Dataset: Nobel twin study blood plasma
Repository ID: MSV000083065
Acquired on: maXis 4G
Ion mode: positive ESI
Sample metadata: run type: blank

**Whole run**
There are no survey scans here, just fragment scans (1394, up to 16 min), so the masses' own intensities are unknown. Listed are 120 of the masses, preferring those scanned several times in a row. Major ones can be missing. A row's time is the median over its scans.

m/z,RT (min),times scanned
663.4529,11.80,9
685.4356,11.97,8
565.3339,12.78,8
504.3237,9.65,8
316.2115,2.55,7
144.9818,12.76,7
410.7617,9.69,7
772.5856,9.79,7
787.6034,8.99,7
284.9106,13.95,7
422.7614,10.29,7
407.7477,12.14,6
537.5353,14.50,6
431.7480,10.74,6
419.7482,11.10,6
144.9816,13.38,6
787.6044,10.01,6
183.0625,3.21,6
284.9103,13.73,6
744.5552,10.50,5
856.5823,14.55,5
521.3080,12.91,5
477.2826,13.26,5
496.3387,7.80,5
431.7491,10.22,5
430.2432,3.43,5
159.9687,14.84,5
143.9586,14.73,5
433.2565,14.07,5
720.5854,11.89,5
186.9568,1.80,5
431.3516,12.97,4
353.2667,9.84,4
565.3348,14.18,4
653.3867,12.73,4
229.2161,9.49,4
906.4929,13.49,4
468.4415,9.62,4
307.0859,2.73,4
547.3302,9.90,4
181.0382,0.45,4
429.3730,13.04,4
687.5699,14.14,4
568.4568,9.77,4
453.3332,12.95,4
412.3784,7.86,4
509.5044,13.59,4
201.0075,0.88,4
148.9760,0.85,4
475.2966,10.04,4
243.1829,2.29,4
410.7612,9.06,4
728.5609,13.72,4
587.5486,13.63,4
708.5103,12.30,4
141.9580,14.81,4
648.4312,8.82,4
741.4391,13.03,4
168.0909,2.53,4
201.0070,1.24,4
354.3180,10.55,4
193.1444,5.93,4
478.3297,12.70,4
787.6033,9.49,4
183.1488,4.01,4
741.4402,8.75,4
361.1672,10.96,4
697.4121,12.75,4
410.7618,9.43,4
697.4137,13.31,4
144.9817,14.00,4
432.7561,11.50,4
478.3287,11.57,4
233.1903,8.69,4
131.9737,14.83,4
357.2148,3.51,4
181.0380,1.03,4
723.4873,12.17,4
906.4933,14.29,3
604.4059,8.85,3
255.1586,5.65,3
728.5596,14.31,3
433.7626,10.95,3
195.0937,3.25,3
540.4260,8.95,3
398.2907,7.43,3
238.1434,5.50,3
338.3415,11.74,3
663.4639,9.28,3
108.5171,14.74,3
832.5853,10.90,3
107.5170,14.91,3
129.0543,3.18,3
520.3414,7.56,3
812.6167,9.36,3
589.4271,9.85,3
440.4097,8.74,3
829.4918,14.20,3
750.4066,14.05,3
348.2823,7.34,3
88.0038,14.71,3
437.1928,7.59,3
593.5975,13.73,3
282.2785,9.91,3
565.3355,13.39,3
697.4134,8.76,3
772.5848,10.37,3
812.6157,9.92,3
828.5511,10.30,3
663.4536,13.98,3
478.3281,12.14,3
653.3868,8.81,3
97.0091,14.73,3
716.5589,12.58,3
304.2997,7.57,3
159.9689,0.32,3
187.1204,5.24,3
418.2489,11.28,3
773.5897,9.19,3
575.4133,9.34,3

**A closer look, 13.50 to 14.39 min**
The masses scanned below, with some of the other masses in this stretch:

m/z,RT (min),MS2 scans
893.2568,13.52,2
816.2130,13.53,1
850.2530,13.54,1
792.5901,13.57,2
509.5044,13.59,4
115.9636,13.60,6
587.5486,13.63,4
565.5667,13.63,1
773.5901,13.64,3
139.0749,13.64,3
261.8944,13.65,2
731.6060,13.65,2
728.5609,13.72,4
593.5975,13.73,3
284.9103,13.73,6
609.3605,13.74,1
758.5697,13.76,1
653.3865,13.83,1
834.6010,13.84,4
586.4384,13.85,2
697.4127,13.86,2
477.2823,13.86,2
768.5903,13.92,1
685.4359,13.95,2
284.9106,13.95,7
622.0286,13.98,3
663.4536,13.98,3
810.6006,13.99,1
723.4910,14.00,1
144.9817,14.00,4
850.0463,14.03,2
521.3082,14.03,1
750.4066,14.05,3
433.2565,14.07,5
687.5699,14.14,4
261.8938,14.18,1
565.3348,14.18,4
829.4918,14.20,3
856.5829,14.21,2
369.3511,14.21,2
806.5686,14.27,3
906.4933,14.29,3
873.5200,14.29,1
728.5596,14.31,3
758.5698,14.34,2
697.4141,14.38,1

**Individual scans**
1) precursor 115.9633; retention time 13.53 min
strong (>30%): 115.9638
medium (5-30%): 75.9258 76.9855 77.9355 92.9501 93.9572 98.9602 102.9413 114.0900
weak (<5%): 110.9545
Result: Likely inorganic or metal-containing ion.

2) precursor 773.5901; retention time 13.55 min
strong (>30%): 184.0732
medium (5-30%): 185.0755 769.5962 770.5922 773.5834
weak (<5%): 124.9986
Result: Ion formula probably C43H83NO8P+.

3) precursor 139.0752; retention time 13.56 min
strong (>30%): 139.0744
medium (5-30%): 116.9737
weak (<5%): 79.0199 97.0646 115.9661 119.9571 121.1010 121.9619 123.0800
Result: Ion formula probably C8H11O2+. A better scan would help confirm this.

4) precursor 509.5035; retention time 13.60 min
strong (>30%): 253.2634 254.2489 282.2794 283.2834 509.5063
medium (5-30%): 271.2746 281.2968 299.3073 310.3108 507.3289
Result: C32H65N2O2+; most likely C32H64N2O2 as [M+H]+. No structure assigned. Likely class: Fatty Acyls.
Candidates for C32H64N2O2 [M+H]+, with the chance of each:
- 50% N-[2-(tetradecanoylamino)ethyl]hexadecanamide, CCCCCCCCCCCCCCCC(=O)NCCNC(=O)CCCCCCCCCCCCC
- 50% not listed
Peaks:
- 253.2634 C16H33N2+
- 254.2489 C16H32NO+
- 271.2746 C16H35N2O+
- 282.2794 C18H36NO+
- 299.3073 C18H39N2O+
- 310.3108 C20H40NO+
- 509.5063 precursor

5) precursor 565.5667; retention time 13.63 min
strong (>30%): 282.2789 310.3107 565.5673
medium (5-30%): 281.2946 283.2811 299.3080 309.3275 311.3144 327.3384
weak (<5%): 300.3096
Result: Likely N-[2-(hexadecanoylamino)ethyl]octadecanamide, CCCCCCCCCCCCCCCCCC(=O)NCCNC(=O)CCCCCCCCCCCCCCC or a close isomer (C36H72N2O2, [M+H]+). Likely class: Fatty Acyls.
Peaks:
- 281.2946 C18H37N2+
- 282.2789 C18H36NO+
- 309.3275 C20H41N2+
- 310.3107 C20H40NO+
- 327.3384 C20H43N2O+
- 565.5673 precursor

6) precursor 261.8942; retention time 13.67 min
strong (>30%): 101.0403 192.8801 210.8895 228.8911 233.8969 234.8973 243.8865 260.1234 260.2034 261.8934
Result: Likely inorganic or metal-containing ion.

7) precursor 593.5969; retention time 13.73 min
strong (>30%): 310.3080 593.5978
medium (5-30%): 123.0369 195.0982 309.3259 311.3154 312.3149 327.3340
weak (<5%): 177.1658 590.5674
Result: Ion formula probably C38H77N2O2+.

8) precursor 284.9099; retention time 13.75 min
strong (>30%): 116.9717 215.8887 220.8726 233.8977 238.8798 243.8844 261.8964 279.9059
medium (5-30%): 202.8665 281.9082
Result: Likely inorganic or metal-containing ion.

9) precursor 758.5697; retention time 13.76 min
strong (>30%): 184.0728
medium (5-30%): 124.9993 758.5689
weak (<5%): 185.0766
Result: A weak lead: PC 34:2, C42H80NO8P, [M+H]+.
Peaks:
- 124.9993 C2H6O4P+
- 184.0728 C5H15NO4P+

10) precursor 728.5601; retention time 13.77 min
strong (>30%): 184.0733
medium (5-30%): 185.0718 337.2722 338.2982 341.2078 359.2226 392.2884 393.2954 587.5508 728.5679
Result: Ion formula probably C41H79NO7P+. Likely class: Glycerophospholipids.
Peaks:
- 184.0733 C5H15NO4P+
- 337.2722 C21H37O3+
- 341.2078 C15H34O6P+
- 359.2226 C22H31O4+
- 587.5508 C36H76O3P+

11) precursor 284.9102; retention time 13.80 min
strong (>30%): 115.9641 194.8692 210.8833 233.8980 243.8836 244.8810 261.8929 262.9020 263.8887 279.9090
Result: Likely inorganic or metal-containing ion.

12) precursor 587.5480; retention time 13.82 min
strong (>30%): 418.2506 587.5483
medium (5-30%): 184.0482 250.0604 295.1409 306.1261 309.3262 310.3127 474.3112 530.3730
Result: Elutes with scan 5, and the two masses fit one molecule, C36H72N2O2, as [M+H]+ there and [M+Na]+ here. That would make the ion C36H72N2NaO2+.

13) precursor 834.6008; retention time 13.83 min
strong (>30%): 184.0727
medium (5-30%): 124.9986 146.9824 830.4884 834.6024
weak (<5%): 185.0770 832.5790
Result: C48H85NO8P+; most likely C48H84NO8P as [M+H]+. No structure assigned. Likely class: Glycerophospholipids. A better scan would help confirm this.
Peaks:
- 184.0727 C5H15NO4P+
- 834.6024 precursor

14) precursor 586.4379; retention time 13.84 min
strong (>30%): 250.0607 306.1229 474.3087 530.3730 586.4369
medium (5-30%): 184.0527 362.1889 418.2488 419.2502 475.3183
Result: Ion formula probably C38H56N3O2+. A better scan would help confirm this.
Peaks:
- 184.0527 C12H8O2+•
- 250.0607 C14H8N3O2+
- 306.1229 C18H16N3O2+
- 418.2488 C26H32N3O2+
- 474.3087 C30H40N3O2+
- 475.3183 C30H41N3O2+•
- 530.3730 C34H48N3O2+ (C4H8 lost)
- 586.4369 precursor

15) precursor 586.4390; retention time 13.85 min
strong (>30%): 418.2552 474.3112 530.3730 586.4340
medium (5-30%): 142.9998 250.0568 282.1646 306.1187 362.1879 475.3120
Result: Ion formula probably C38H56N3O2+. A better scan would help confirm this.
Peaks:
- 362.1879 C22H24N3O2+
- 474.3112 C30H40N3O2+
- 530.3730 C34H48N3O2+ (C4H8 lost)
- 586.4340 precursor

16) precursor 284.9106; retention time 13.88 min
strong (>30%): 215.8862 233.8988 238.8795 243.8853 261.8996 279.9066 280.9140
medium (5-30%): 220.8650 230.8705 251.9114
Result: Likely inorganic or metal-containing ion.

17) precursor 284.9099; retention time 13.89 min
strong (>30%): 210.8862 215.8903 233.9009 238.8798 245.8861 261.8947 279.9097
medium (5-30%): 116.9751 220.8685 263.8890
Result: Likely inorganic or metal-containing ion.

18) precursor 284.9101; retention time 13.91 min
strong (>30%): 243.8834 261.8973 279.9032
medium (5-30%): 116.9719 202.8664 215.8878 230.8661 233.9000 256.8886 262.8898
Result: Likely inorganic or metal-containing ion.

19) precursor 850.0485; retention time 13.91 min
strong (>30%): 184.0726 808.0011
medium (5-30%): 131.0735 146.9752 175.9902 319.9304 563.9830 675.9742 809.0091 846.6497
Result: Mass differences fit C3H6 to 808.0011.

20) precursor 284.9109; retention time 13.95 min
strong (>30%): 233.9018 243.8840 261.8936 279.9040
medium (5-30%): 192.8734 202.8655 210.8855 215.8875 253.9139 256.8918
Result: Likely inorganic or metal-containing ion.

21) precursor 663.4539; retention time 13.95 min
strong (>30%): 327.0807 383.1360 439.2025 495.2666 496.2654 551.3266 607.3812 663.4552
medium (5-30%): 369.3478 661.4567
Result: Tentatively Tris(2,4-di-tert-butylphenyl)phosphate, CC(C)(C)c1ccc(OP(=O)(Oc2ccc(C(C)(C)C)cc2C(C)(C)C)Oc2ccc(C(C)(C)C)cc2C(C)(C)C)c(C(C)(C)C)c1 or a related isomer (C42H63O4P, [M+H]+).

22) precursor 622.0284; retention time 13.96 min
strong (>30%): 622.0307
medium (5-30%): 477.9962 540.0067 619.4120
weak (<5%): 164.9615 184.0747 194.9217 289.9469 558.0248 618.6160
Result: No annotation.

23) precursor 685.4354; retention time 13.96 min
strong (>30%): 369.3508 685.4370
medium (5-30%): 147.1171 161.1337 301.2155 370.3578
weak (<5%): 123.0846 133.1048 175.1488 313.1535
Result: Comes out with scan 21, and the two masses fit one molecule, C42H63O4P, as [M+H]+ there and [M+Na]+ here. The ion is then C42H63NaO4P+.
Peaks:
- 147.1171 C11H15+
- 175.1488 C13H19+
- 313.1535 C14H27NaO4P+
- 685.4370 precursor

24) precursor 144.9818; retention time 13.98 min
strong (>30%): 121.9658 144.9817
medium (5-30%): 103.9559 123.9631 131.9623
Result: Likely inorganic or metal-containing ion.

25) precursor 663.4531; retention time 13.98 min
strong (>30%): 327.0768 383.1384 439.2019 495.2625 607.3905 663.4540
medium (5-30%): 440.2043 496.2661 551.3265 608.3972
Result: The ion is C42H64O4P+. A better scan would help confirm this.

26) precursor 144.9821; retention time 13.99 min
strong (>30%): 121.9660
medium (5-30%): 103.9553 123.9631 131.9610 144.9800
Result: Likely inorganic or metal-containing ion.

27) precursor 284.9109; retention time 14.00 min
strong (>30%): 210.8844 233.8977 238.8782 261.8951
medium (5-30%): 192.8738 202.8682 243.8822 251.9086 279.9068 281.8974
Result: Likely inorganic or metal-containing ion.

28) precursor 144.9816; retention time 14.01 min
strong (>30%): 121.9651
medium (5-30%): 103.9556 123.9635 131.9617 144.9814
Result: Likely inorganic or metal-containing ion.

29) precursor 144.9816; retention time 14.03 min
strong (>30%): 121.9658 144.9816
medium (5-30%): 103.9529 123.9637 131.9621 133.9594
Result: Likely inorganic or metal-containing ion.

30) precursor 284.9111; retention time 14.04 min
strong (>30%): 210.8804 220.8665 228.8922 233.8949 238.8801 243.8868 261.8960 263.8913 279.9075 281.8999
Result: Likely inorganic or metal-containing ion.

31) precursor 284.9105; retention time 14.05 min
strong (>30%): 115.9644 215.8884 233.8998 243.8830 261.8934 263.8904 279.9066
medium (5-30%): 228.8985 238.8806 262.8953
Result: Likely inorganic or metal-containing ion.

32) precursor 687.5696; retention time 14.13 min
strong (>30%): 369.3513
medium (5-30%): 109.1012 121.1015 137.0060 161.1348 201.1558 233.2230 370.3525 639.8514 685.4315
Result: Ion formula probably C47H75O3+. Much of the strong signal is not assigned to this ion.

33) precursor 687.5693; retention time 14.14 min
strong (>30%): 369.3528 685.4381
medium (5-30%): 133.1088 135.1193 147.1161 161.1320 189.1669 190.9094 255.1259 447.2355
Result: Ion formula probably C47H75O3+.
Candidates for C47H74O3 [M+H]+, with the chance of each:
- 8% CCCCC1CCC(c2ccc(OCCCC(=O)OC3CCC4(C)C(=CCC5C4CCC4(C)C(C(C)CCCC(C)C)CCC54)C3)cc2)CC1
- 4% CCCC1CCC(c2ccc(OCCCCC(=O)OC3CCC4(C)C(=CCC5C4CCC4(C)C(C(C)CCCC(C)C)CCC54)C3)cc2)CC1
- 4% CCC(CCCC(CC)C(=O)CC(=O)OC1CCC2(C)C(=CCC3C2CCC2(C)C(C(C)CCCC(C)C)CCC32)C1)CCc1ccccc1
- 84% not listed
Peaks:
- 147.1161 C11H15+
- 161.1320 C12H17+
- 369.3528 C27H45+

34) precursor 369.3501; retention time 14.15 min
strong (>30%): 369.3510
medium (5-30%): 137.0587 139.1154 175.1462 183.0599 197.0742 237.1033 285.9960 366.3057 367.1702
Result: Ion formula probably C27H45+. A better scan would help confirm this. Much of the strong signal is not assigned to this ion.

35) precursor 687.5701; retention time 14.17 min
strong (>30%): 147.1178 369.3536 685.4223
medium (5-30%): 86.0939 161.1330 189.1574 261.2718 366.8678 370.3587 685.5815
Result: Unknown.

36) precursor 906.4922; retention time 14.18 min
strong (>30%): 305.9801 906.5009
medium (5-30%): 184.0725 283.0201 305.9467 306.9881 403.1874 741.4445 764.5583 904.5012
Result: Not annotated.

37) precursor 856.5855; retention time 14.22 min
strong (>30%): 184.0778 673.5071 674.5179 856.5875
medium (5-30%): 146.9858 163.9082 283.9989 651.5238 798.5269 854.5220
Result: The ion is C48H84NNaO8P+. Likely class: Glycerophospholipids. This ion alone may not settle the call.

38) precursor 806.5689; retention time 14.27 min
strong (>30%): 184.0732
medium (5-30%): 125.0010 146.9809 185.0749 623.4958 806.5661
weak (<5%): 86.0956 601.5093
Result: Likely the lipid PC 38:6 (C46H80NO8P, [M+H]+). A better scan would help confirm this.
Peaks:
- 86.0956 C5H12N+
- 184.0732 C5H15NO4P+
- 806.5661 precursor

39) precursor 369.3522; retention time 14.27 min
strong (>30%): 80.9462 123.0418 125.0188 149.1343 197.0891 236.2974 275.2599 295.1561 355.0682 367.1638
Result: Ion formula probably C27H45+. A better scan would help confirm this. Much of the strong signal is not assigned to this ion.

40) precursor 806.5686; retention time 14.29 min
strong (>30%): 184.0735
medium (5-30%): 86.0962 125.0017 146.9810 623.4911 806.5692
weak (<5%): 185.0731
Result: C46H81NO8P+; most likely C46H80NO8P as [M+H]+. No structure assigned. Likely class: Glycerophospholipids. A better scan would help confirm this.
Peaks:
- 86.0962 C5H12N+
- 184.0735 C5H15NO4P+
- 806.5692 precursor

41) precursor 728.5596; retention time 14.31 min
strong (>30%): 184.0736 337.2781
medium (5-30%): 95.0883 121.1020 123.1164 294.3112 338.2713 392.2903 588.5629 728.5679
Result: Ion formula probably C41H79NO7P+. Likely class: Glycerophospholipids.
Peaks:
- 121.1020 C9H13+
- 123.1164 C9H15+
- 184.0736 C5H15NO4P+
- 337.2781 C24H35N+•
- 392.2903 C20H43NO4P+

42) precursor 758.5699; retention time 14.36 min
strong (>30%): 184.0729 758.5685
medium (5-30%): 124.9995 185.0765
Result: A weak lead: PC 34:2, C42H80NO8P, [M+H]+.
Peaks:
- 124.9995 C2H6O4P+
- 184.0729 C5H15NO4P+
- 758.5685 precursor

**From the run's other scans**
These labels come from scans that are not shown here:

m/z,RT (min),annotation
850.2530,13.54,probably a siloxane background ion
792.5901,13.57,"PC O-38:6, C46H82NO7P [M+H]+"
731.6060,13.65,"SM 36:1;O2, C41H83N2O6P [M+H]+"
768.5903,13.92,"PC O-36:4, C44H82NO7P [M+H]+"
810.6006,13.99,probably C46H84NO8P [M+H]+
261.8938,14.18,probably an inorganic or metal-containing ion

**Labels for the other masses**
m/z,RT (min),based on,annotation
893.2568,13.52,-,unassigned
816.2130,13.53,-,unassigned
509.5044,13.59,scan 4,probably C32H64N2O2 [M+H]+
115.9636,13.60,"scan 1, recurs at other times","probably an inorganic or metal-containing ion (perhaps background, or a peak's tail)"
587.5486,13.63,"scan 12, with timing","probably [M+Na]+ of the molecule that gives 565.5667 (likely N-[2-(hexadecanoylamino)ethyl]octadecanamide or an isomer), usually a lab contaminant"
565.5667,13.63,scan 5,"likely N-[2-(hexadecanoylamino)ethyl]octadecanamide or an isomer, C36H72N2O2 [M+H]+, usually a lab contaminant"
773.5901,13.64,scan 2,perhaps an isotope peak of C43H83NO8P+
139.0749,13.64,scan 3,tentatively C8H11O2+
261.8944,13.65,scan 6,probably an inorganic or metal-containing ion
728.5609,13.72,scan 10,tentatively C41H79NO7P+
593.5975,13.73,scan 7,tentatively C38H77N2O2+
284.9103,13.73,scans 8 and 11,probably an inorganic or metal-containing ion
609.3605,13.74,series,"probably an ethoxylated polymer, in a series with steps of C2H4O"
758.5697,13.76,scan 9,"tentatively PC 34:2, C42H80NO8P [M+H]+"
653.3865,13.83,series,"probably an ethoxylated polymer, in a series with steps of C2H4O"
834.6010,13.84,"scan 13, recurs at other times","probably C48H84NO8P [M+H]+ (perhaps background, or a peak's tail)"
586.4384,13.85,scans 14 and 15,tentatively C38H56N3O2+
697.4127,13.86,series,"probably an ethoxylated polymer, in a series with steps of C2H4O"
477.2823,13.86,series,"probably an ethoxylated polymer, in a series with steps of C2H4O"
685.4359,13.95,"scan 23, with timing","probably [M+Na]+ of the molecule that gives 663.4536 (tentatively Tris(2,4-di-tert-butylphenyl)phosphate or an isomer), usually a lab contaminant"
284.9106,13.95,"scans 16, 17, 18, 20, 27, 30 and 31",probably an inorganic or metal-containing ion
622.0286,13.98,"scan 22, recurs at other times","unassigned (perhaps background, or a peak's tail)"
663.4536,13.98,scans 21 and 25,"tentatively Tris(2,4-di-tert-butylphenyl)phosphate or an isomer, C42H63O4P [M+H]+, usually a lab contaminant"
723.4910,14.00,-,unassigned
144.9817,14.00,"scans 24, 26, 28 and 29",probably an inorganic or metal-containing ion
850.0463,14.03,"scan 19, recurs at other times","unassigned (perhaps background, or a peak's tail)"
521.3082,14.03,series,"probably an ethoxylated polymer, in a series with steps of C2H4O"
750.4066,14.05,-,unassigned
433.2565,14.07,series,"probably an ethoxylated polymer, in a series with steps of C2H4O"
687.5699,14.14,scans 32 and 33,tentatively C47H75O3+ (the spectrum may be mixed)
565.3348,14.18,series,"probably an ethoxylated polymer, in a series with steps of C2H4O"
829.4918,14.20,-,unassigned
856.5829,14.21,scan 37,probably C48H84NNaO8P+
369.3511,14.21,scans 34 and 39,tentatively C27H45+ (the spectrum may be mixed)
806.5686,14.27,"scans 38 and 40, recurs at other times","likely PC 38:6, C46H80NO8P [M+H]+ (perhaps background, or a peak's tail)"
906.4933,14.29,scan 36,unassigned
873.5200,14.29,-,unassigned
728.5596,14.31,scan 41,tentatively C41H79NO7P+
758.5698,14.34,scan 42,"tentatively PC 34:2, C42H80NO8P [M+H]+"
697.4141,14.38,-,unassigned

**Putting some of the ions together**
- At 13.63 min, 2 masses probably come from one molecule, likely N-[2-(hexadecanoylamino)ethyl]octadecanamide or an isomer (C36H72N2O2), usually a lab contaminant: 565.5667 [M+H]+ and 587.5486 [M+Na]+.
- At 13.98 min, 2 masses probably come from one molecule, tentatively Tris(2,4-di-tert-butylphenyl)phosphate or an isomer (C42H63O4P), usually a lab contaminant: 663.4536 [M+H]+ and 685.4359 [M+Na]+.